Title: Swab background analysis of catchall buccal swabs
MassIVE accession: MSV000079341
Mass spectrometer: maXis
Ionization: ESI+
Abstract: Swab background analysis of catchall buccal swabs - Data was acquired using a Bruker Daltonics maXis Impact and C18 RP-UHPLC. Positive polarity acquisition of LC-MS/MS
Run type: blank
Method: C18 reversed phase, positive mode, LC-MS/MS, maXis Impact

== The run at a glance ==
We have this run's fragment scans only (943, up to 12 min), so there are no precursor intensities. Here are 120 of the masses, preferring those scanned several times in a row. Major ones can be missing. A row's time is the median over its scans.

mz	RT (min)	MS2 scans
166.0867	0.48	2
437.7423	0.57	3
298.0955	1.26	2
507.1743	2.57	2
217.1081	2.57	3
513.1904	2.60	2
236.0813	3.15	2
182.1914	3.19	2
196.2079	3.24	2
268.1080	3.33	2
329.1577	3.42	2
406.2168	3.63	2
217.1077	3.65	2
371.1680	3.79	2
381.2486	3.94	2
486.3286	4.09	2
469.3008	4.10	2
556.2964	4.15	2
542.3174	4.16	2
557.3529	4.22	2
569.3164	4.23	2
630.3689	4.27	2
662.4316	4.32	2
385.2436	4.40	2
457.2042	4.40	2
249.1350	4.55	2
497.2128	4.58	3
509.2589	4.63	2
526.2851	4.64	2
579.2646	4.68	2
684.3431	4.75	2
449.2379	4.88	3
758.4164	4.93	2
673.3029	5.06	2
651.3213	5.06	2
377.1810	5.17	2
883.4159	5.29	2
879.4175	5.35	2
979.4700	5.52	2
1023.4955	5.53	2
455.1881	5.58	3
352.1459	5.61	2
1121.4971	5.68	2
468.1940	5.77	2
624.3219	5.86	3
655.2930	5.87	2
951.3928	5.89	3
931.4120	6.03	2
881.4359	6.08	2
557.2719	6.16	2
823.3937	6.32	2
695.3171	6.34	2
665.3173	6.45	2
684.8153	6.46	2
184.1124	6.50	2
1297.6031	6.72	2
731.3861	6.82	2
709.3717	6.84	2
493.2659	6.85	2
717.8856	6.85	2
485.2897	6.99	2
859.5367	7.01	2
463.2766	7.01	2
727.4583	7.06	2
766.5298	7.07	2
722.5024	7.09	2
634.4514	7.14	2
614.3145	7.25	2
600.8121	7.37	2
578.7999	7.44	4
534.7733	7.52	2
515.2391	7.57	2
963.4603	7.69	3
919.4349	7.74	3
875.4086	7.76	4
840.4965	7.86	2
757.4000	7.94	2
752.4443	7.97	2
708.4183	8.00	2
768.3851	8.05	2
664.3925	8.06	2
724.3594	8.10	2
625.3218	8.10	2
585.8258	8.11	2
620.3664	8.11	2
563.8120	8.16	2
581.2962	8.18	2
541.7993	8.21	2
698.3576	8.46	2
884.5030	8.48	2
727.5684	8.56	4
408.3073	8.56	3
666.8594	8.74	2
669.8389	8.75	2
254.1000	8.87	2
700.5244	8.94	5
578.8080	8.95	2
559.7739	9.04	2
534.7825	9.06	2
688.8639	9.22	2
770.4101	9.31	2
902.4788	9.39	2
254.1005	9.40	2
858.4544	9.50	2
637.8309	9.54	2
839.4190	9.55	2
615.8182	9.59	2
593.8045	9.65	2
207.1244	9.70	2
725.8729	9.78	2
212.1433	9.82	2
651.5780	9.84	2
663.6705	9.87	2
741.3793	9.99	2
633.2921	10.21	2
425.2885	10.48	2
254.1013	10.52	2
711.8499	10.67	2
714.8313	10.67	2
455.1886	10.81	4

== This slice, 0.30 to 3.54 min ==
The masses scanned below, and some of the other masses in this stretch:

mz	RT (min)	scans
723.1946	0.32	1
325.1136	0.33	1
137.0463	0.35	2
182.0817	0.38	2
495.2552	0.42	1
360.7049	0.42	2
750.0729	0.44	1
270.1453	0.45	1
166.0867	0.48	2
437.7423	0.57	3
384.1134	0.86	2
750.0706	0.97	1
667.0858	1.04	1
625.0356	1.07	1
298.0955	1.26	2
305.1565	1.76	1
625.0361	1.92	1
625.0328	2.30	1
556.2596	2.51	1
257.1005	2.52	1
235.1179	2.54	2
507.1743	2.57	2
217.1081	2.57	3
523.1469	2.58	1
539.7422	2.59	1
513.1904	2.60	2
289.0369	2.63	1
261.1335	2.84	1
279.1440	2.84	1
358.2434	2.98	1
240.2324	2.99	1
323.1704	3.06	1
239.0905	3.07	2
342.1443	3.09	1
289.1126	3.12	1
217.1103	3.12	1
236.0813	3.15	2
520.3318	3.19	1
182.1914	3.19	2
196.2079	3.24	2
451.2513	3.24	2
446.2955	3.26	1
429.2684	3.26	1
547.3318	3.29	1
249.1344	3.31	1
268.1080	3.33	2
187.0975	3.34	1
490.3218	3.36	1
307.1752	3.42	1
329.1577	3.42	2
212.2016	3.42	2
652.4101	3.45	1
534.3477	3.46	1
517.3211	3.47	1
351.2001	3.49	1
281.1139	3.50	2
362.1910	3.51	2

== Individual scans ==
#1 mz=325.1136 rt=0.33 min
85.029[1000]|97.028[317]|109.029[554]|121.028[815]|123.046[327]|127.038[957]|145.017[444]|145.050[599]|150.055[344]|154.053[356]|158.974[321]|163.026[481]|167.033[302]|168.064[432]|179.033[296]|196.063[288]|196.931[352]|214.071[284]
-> Ion formula probably C12H21O10+.
Peak formulas, by exact mass: 179.033 C9H7O4+; 167.033 C8H7O4+; 145.050 C6H9O4+; 127.038 C6H7O3+; 123.046 C7H7O2+; 121.028 C7H5O2+; 109.029 C6H5O2+; 97.028 C5H5O2+; 85.029 C4H5O2+

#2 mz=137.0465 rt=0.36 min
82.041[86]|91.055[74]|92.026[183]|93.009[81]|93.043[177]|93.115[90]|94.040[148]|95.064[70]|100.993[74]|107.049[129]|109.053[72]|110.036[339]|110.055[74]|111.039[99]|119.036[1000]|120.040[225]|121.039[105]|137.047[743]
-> Ion C5H5N4O+, likely [M+H]+ of C5H4N4O; structure open.
Peak formulas, by exact mass: 137.047 C5H5N4O+ (precursor); 119.036 C5H3N4+ (H2O lost); 110.036 C4H4N3O+ (HCN lost); 109.053 C4H5N4+ (CO lost); 94.040 C4H4N3+ (HNCO lost); 93.009 C4HN2O+ (CH4N2 lost); 92.026 C4H2N3+ (CH3NO lost); 82.041 C3H4N3+ (C2HNO lost)
Possible structures for C5H4N4O [M+H]+ (probability): Allopurinol, Oc1ncnc2n[nH]cc12, p=7%; Hypoxanthine, Oc1ncnc2nc[nH]c12, p=5%; 9-hydroxypurine, On1cnc2cncnc21, p=4%; something else, p=84%

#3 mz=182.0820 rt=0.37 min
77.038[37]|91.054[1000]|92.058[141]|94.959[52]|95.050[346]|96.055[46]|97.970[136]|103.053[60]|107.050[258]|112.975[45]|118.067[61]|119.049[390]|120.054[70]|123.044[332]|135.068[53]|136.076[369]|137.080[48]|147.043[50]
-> Level 3: C9H11NO3 | [M+H]+ | Tyrosine or isomer | NC(Cc1ccc(O)cc1)C(=O)O.
Peak formulas, by exact mass: 147.043 C9H7O2+ (H2O + NH3 lost); 136.076 C8H10NO+ (CH2O2 lost); 123.044 C7H7O2+ (C2H5NO lost); 119.049 C8H7O+ (CH5NO2 lost); 107.050 C7H7O+ (C2H5NO2 lost); 95.050 C6H7O+ (C3H5NO2 lost); 91.054 C7H7+ (C2H5NO3 lost); 77.038 C6H5+

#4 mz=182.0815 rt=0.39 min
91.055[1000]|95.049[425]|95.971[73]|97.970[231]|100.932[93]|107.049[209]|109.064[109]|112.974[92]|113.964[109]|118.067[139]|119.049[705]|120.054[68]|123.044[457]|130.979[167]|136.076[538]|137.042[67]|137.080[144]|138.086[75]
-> [M+H]+ of C9H11NO3. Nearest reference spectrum Tyrosine, NC(Cc1ccc(O)cc1)C(=O)O; the fit is partial, so an isomer is as likely. Class: Organic acids and derivatives > Carboxylic acids and derivatives.
Peak formulas, by exact mass: 136.076 C8H10NO+ (CH2O2 lost); 123.044 C7H7O2+ (C2H5NO lost); 119.049 C8H7O+ (CH5NO2 lost); 109.064 C7H9O+ (C2H3NO2 lost); 107.049 C7H7O+ (C2H5NO2 lost); 95.049 C6H7O+ (C3H5NO2 lost); 91.055 C7H7+ (C2H5NO3 lost)

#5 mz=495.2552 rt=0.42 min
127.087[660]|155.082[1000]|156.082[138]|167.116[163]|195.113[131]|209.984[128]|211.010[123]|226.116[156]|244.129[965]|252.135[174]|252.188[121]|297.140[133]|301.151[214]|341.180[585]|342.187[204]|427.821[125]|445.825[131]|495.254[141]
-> Ion formula probably C22H35N6O7+.
Peak formulas, by exact mass: 495.254 C22H35N6O7+ (precursor); 297.140 C9H21N4O7+; 252.135 C12H18N3O3+; 244.129 C10H18N3O4+; 226.116 C5H16N5O5+; 195.113 C10H15N2O2+; 155.082 C7H11N2O2+; 127.087 C6H11N2O+
Possible structures for C22H34N6O7 [M+H]+ (probability): NC(=O)CCC(NC(=O)C1CCCN1C(=O)CNC(=O)C1CCCN1)C(=O)N1CCCC1C(=O)O (in silico), p=9%; CC(NC(=O)C1CCCN1C(=O)CNC(=O)C1CCCN1)C(=O)NCC(=O)N1CCCC1C(=O)O, p=7%; something else, p=84%

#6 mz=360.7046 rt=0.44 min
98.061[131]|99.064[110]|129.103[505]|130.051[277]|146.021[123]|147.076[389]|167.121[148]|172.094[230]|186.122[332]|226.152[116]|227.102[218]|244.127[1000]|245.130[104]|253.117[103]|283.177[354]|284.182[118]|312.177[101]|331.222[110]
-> No confident match or formula.

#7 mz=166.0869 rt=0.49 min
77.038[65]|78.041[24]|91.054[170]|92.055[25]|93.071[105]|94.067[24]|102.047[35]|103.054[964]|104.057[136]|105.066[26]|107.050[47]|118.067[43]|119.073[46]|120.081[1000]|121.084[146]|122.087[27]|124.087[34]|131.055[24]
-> Tentative: Phenylalanine (C9H11NO2, [M+H]+), C(c1ccccc1)C(N)C(=O)O, or a close isomer.
Peak formulas, by exact mass: 120.081 C8H10N+ (CH2O2 lost); 103.054 C8H7+ (CH5NO2 lost); 93.071 C7H9+ (C2H3NO2 lost); 91.054 C7H7+ (C2H5NO2 lost)

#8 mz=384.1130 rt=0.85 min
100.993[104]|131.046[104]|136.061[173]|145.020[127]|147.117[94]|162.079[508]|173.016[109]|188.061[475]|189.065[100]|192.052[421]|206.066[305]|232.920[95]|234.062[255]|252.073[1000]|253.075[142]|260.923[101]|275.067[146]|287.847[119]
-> Likely S-N6-succinyladenosine, O=C(O)CC(Nc1ncnc2c1ncn2C1OC(CO)C(O)C1O)C(=O)O (C14H17N5O8, [M+H]+).
Peak formulas, by exact mass: 275.067 C13H11N2O5+; 252.073 C9H10N5O4+ (*n1cnc2c(NC(CC(=O)O)C(=O)O)ncnc21); 147.117 C11H15+; 131.046 C4H7N2O3+
Possible structures for C14H17N5O8 [M+H]+ (probability): S-N6-succinyladenosine, O=C(O)CC(Nc1ncnc2c1ncn2C1OC(CO)C(O)C1O)C(=O)O, p=89%; something else, p=11%

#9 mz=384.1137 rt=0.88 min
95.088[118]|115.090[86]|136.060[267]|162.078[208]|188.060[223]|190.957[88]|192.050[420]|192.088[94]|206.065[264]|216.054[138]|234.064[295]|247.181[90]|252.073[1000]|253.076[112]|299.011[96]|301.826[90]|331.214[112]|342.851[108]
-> Tentatively S-N6-succinyladenosine, O=C(O)CC(Nc1ncnc2c1ncn2C1OC(CO)C(O)C1O)C(=O)O (C14H17N5O8, [M+H]+). Likely class: Purine nucleosides.
Peak formulas, by exact mass: 252.073 C9H10N5O4+
Possible structures for C14H17N5O8 [M+H]+ (probability): S-N6-succinyladenosine, O=C(O)CC(Nc1ncnc2c1ncn2C1OC(CO)C(O)C1O)C(=O)O, p=60%; something else, p=40%

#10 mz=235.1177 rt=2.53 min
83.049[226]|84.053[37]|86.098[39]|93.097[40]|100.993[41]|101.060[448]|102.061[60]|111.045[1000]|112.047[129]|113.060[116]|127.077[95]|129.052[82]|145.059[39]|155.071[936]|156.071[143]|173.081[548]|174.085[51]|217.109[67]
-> Ion C10H19O6+, likely [M+H]+ of C10H18O6; structure open. This scan alone may not settle the call.
Peak formulas, by exact mass: 217.109 C10H17O5+ (H2O lost); 173.081 C8H13O4+ (C2H6O2 lost); 155.071 C8H11O3+; 127.077 C7H11O2+; 113.060 C6H9O2+; 111.045 C6H7O2+; 101.060 C5H9O2+; 83.049 C5H7O+
Possible structures for C10H18O6 [M+H]+ (probability): 6-[2-(2-hydroxyethoxy)ethoxy]-6-oxohexanoic acid, O=C(O)CCCCC(=O)OCCOCCO, p=47%; bis(2-hydroxyethyl) hexanedioate, O=C(CCCCC(=O)OCCO)OCCO, p=16%; something else, p=37%

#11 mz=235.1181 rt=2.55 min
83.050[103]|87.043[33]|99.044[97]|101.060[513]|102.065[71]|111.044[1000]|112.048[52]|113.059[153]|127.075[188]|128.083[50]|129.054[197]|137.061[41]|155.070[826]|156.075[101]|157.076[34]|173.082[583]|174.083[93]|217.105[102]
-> Ion C10H19O6+, likely [M+H]+ of C10H18O6; structure open.
Peak formulas, by exact mass: 217.105 C10H17O5+ (H2O lost); 173.082 C8H13O4+ (C2H6O2 lost); 155.070 C8H11O3+; 137.061 C8H9O2+; 129.054 C6H9O3+; 127.075 C7H11O2+; 113.059 C6H9O2+; 111.044 C6H7O2+; 101.060 C5H9O2+; 99.044 C5H7O2+; 83.050 C5H7O+
Possible structures for C10H18O6 [M+H]+ (probability): 6-[2-(2-hydroxyethoxy)ethoxy]-6-oxohexanoic acid, O=C(O)CCCCC(=O)OCCOCCO, p=53%; bis(2-hydroxyethyl) hexanedioate, O=C(CCCCC(=O)OCCO)OCCO, p=18%; something else, p=29%

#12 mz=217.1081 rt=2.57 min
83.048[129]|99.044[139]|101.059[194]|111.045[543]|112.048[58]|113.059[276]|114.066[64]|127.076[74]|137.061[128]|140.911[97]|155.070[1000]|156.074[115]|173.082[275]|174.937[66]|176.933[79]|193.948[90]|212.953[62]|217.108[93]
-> Comes out with scan 10, and the two masses fit one molecule, C10H18O6, as [M+H]+ there and [M+H-H2O]+ here. From this scan alone: Tentatively Lactone G (AA-DEG), O=C1CCCCC(=O)OCCOCCO1 or a related isomer (C10H16O5, [M+H]+).
Peak formulas, by exact mass: 217.108 C10H17O5+ (precursor); 173.082 C8H13O4+ (C2H4O lost); 155.070 C8H11O3+ (C2H6O2 lost); 137.061 C8H9O2+; 127.076 C7H11O2+ (C3H6O3 lost); 113.059 C6H9O2+; 111.045 C6H7O2+; 101.059 C5H9O2+; 99.044 C5H7O2+; 83.048 C5H7O+
Possible structures (probability): Lactone G (AA-DEG), O=C1CCCCC(=O)OCCOCCO1 as [M+H]+, p=15%; bis(2-hydroxyethyl) hexanedioate, O=C(CCCCC(=O)OCCO)OCCO as [M+H-H2O]+, p=15%; something else, p=70%

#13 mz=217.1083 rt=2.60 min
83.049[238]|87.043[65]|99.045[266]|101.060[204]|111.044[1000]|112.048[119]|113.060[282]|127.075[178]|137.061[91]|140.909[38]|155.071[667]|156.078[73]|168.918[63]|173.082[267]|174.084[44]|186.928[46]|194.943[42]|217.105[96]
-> Elutes with scan 10, and together they fit one molecule, C10H18O6, as [M+H]+ there and [M+H-H2O]+ here. Without that clue: Tentatively Lactone G (AA-DEG), O=C1CCCCC(=O)OCCOCCO1 or a related isomer (C10H16O5, [M+H]+).
Peak formulas, by exact mass: 173.082 C8H13O4+ (C2H4O lost); 155.071 C8H11O3+ (C2H6O2 lost); 137.061 C8H9O2+; 127.075 C7H11O2+ (C3H6O3 lost); 113.060 C6H9O2+; 111.044 C6H7O2+; 101.060 C5H9O2+; 99.045 C5H7O2+; 87.043 C4H7O2+; 83.049 C5H7O+
Possible structures (probability): Lactone G (AA-DEG), O=C1CCCCC(=O)OCCOCCO1 as [M+H]+, p=15%; bis(2-hydroxyethyl) hexanedioate, O=C(CCCCC(=O)OCCO)OCCO as [M+H-H2O]+, p=15%; something else, p=70%

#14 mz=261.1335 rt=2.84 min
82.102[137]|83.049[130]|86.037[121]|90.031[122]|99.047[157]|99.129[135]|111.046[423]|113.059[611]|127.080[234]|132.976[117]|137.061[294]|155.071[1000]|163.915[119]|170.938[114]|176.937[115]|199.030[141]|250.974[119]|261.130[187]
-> Ion formula C12H21O6+; adduct and structure open. This ion alone may not settle the call.
Peak formulas, by exact mass: 155.071 C8H11O3+; 137.061 C8H9O2+; 132.976 C3HO6+; 113.059 C6H9O2+; 111.046 C6H7O2+; 83.049 C5H7O+

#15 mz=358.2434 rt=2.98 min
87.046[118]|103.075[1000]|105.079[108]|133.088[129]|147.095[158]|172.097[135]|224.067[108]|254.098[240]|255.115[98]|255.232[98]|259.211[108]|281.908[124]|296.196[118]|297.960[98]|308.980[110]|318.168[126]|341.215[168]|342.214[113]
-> Tentative formulas, best first: C19H36NO3S+, score 0.09. Losses from the precursor: NH3 to 341.215. Fragments with one fitting formula: 87.046 C4H7O2+.

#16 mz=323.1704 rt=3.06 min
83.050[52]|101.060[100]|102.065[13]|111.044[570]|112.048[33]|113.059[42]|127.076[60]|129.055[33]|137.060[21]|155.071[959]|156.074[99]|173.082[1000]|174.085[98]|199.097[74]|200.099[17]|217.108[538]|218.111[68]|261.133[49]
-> Ion formula C14H27O8+; adduct and structure open.
Peak formulas, by exact mass: 261.133 C12H21O6+ (C2H6O2 lost); 217.108 C10H17O5+; 173.082 C8H13O4+; 155.071 C8H11O3+; 127.076 C7H11O2+; 113.059 C6H9O2+; 111.044 C6H7O2+; 101.060 C5H9O2+; 83.050 C5H7O+

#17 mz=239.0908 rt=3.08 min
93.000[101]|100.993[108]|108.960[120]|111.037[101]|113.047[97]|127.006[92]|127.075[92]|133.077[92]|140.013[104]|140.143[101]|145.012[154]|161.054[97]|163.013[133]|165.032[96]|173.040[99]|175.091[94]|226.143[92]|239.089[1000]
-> Ion formula probably C10H16NaO5+. This ion alone may not settle the call.

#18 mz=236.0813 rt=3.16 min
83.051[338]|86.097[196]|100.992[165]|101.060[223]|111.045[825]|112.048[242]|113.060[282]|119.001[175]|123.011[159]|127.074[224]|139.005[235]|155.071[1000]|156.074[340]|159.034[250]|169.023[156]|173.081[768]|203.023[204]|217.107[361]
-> Fragments with one fitting formula: 86.097 C5H12N+. Possible markers: 86.097 (leucine or isoleucine immonium).

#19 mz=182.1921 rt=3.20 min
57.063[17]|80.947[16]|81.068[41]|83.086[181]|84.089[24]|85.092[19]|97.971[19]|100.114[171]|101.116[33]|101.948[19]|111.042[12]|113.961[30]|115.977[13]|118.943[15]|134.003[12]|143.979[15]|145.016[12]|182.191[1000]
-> Ion formula probably C12H24N+. This scan alone may not settle the call.
Peak formulas, by exact mass: 182.191 C12H24N+ (precursor); 100.114 C6H14N+ (C6H10 lost); 83.086 C6H11+ (C6H13N lost)

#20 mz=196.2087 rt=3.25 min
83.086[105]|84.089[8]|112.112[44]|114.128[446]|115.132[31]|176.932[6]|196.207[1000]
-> Fragments with one fitting formula: 114.128 C7H16N+.

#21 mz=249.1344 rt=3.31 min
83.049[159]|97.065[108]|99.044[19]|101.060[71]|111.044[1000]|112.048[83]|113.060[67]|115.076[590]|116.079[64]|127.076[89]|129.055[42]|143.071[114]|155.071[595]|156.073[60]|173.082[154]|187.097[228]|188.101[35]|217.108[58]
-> Ion C11H21O6+, likely [M+H]+ of C11H20O6; structure open.
Peak formulas, by exact mass: 217.108 C10H17O5+ (CH4O lost); 187.097 C9H15O4+ (C2H6O2 lost); 173.082 C8H13O4+ (C3H8O2 lost); 155.071 C8H11O3+; 143.071 C7H11O3+; 129.055 C6H9O3+; 127.076 C7H11O2+; 115.076 C6H11O2+; 113.060 C6H9O2+; 111.044 C6H7O2+; 101.060 C5H9O2+; 97.065 C6H9O+; 83.049 C5H7O+
Possible structures for C11H20O6 [M+H]+ (probability): 6-O-[2-(2-hydroxyethoxy)ethyl] 1-O-methyl hexanedioate, COC(=O)CCCCC(=O)OCCOCCO (in silico), p=13%; O=C(O)CCCCCC(=O)OCCOCCO (in silico), p=4%; something else, p=83%

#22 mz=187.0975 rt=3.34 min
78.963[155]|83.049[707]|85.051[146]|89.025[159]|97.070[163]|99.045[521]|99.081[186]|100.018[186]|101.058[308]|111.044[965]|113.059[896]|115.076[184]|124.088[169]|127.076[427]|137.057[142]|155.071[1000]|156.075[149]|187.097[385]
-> Ion formula probably C9H15O4+.
Peak formulas, by exact mass: 187.097 C9H15O4+ (precursor); 155.071 C8H11O3+ (CH4O lost); 127.076 C7H11O2+ (C2H4O2 lost); 115.076 C6H11O2+ (C3H4O2 lost); 113.059 C6H9O2+ (C3H6O2 lost); 111.044 C6H7O2+ (C3H8O2 lost); 101.058 C5H9O2+ (C4H6O2 lost); 99.081 C6H11O+ (C3H4O3 lost); 99.045 C5H7O2+ (C4H8O2 lost); 89.025 C3H5O3+ (C6H10O lost); 83.049 C5H7O+

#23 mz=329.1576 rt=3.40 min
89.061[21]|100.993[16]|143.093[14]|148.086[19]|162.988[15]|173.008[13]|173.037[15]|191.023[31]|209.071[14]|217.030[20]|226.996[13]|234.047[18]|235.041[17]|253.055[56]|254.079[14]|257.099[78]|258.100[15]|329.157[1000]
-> Ion formula C14H26NaO7+; adduct and structure open. This ion alone may not settle the call.

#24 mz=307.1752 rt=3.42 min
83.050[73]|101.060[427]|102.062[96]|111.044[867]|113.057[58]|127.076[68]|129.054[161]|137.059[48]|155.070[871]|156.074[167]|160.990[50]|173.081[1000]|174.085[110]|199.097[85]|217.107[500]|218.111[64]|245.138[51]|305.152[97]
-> Ion C14H27O7+, likely [M+H]+ of C14H26O7; structure open. Likely class: Fatty Acyls.
Peak formulas, by exact mass: 245.138 C12H21O5+ (C2H6O2 lost); 217.107 C10H17O5+ (C4H10O2 lost); 173.081 C8H13O4+; 155.070 C8H11O3+; 137.059 C8H9O2+; 129.054 C6H9O3+; 127.076 C7H11O2+; 111.044 C6H7O2+; 101.060 C5H9O2+; 83.050 C5H7O+

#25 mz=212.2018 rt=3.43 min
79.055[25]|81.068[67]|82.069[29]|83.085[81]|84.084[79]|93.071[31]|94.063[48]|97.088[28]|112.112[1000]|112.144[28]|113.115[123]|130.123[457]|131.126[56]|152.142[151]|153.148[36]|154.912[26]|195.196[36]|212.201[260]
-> Ion C13H26NO+, likely [M+H]+ of C13H25NO; structure open.
Peak formulas, by exact mass: 212.201 C13H26NO+ (precursor); 152.142 C10H18N+ (C3H8O lost); 130.123 C7H16NO+ (C6H10 lost); 112.112 C7H14N+; 83.085 C6H11+
Possible structures for C13H25NO [M+H]+ (probability): N-cyclohexyl-N-methylcyclohexanamine oxide, C[N+]([O-])(C1CCCCC1)C1CCCCC1 (in silico), p=9%; 2-[cyclohexyl(methyl)amino]cyclohexan-1-ol, CN(C1CCCCC1)C1CCCCC1O, p=7%; something else, p=84%

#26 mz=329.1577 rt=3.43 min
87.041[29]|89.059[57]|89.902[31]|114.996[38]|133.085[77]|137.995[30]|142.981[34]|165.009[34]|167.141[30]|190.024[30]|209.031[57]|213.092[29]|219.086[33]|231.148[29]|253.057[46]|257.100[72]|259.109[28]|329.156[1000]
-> Elutes with scan 24, and the two masses fit one molecule, C14H26O7, as [M+H]+ there and [M+Na]+ here. That would make the ion C14H26NaO7+.

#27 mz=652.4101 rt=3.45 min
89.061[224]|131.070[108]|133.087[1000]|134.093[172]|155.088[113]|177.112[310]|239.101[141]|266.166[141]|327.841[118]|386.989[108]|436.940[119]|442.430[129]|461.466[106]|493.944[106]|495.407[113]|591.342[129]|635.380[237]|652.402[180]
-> Likely HO-PEG14-OH, OCCOCCOCCOCCOCCOCCOCCOCCOCCOCCOCCOCCOCCOCCO (C28H58O15, [M+NH4]+). Likely class: Organooxygen compounds.
Peak formulas, by exact mass: 635.380 C28H59O15+ (NH3 lost); 177.112 C8H17O4+ (*CCOCCOCCOCCO); 133.087 C6H13O3+ (*CCOCCOCCO); 131.070 C6H11O3+; 89.061 C4H9O2+ (*CCOCCO)
Possible structures for C28H58O15 [M+NH4]+ (probability): HO-PEG14-OH, OCCOCCOCCOCCOCCOCCOCCOCCOCCOCCOCCOCCOCCOCCO, p=83%; something else, p=17%

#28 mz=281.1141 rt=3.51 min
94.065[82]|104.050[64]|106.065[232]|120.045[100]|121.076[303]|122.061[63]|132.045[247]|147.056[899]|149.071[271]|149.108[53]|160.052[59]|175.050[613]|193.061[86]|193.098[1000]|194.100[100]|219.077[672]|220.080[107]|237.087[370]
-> Ion C13H17N2O5+, likely [M+H]+ of C13H16N2O5; structure open.
Peak formulas, by exact mass: 237.087 C11H13N2O4+ (C2H4O lost); 219.077 C11H11N2O3+ (C2H6O2 lost); 193.098 C10H13N2O2+ (C3H4O3 lost); 193.061 C9H9N2O3+ (C4H8O2 lost); 175.050 C9H7N2O2+; 149.108 C9H13N2+; 149.071 C8H9N2O+; 147.056 C8H7N2O+; 132.045 C8H6NO+; 122.061 C7H8NO+; 121.076 C7H9N2+; 120.045 C7H6NO+; 106.065 C7H8N+; 104.050 C7H6N+; 94.065 C6H8N+
Possible structures (probability): Cc1ccc(NC(=O)OCCO)cc1NC(=O)OCCO as [M+H-H2O]+, p=11%; C=COC(=O)Nc1cc(NC(=O)OCCO)ccc1C as [M+H]+ (in silico), p=3%; something else, p=86%

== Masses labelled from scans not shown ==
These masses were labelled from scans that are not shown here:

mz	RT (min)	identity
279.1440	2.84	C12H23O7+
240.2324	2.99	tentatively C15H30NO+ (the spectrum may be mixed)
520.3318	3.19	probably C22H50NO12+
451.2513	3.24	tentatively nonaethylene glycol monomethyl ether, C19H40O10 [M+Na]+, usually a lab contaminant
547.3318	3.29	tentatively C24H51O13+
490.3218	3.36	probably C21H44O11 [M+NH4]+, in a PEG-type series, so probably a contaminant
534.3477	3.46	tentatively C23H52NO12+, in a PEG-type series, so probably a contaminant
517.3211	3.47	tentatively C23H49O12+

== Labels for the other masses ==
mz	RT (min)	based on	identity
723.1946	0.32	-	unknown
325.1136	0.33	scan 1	tentatively C12H21O10+
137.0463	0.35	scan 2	probably C5H4N4O [M+H]+
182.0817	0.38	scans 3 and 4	tentatively Tyrosine or an isomer, C9H11NO3 [M+H]+
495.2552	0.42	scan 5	tentatively C22H35N6O7+
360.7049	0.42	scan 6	unknown
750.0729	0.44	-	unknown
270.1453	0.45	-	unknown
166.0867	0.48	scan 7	tentatively Phenylalanine or an isomer, C9H11NO2 [M+H]+
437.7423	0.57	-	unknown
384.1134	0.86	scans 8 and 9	likely S-N6-succinyladenosine, C14H17N5O8 [M+H]+
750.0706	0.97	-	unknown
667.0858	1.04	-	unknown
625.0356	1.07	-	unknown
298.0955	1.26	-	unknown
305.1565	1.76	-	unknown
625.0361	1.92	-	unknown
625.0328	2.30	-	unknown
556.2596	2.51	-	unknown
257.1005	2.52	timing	probably [M+Na]+ of the molecule that gives 235.1179 (C10H18O6)
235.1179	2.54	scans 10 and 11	probably C10H18O6 [M+H]+
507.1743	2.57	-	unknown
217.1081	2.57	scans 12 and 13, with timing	tentatively Lactone G (AA-DEG) or an isomer, C10H16O5 [M+H]+, usually a lab contaminant, though it may just be [M+H-H2O]+ of the molecule that gives 235.1179 (C10H18O6)
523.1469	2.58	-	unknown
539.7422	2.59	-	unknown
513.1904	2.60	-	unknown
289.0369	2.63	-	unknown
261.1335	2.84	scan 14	probably C12H21O6+
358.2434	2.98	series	probably an ethoxylated polymer, in a series 44.026 Da apart in neutral mass
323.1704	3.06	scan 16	C14H27O8+
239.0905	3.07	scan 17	tentatively C10H16NaO5+
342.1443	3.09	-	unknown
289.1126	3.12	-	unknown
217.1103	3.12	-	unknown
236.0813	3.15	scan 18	unknown
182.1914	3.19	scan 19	tentatively C12H24N+
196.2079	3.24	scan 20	unknown
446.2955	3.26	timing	probably [M+NH4]+ of the molecule that gives 451.2513 (tentatively nonaethylene glycol monomethyl ether), usually a lab contaminant
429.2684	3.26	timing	probably [M+H]+ of the molecule that gives 451.2513 (tentatively nonaethylene glycol monomethyl ether), usually a lab contaminant
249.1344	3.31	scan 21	probably C11H20O6 [M+H]+
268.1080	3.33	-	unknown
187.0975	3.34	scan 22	tentatively C9H15O4+
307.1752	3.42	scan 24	probably C14H26O7 [M+H]+
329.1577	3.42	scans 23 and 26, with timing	probably [M+Na]+ of the molecule that gives 307.1752 (C14H26O7)
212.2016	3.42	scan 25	probably C13H25NO [M+H]+
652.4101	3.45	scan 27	likely HO-PEG14-OH, C28H58O15 [M+NH4]+, usually a lab contaminant
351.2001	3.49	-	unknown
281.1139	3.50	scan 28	probably C13H16N2O5 [M+H]+
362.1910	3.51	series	probably an ethoxylated polymer, in a series 44.026 Da apart in neutral mass

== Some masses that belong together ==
- At 2.54 min, 2 masses probably come from one molecule, C10H18O6: 235.1179 [M+H]+ and 257.1005 [M+Na]+.
- At 3.24 min, 3 masses probably come from one molecule, tentatively nonaethylene glycol monomethyl ether (C19H40O10), usually a lab contaminant: 451.2513 [M+Na]+, 429.2684 [M+H]+ and 446.2955 [M+NH4]+.
- At 3.42 min, 2 masses probably come from one molecule, C14H26O7: 307.1752 [M+H]+ and 329.1577 [M+Na]+.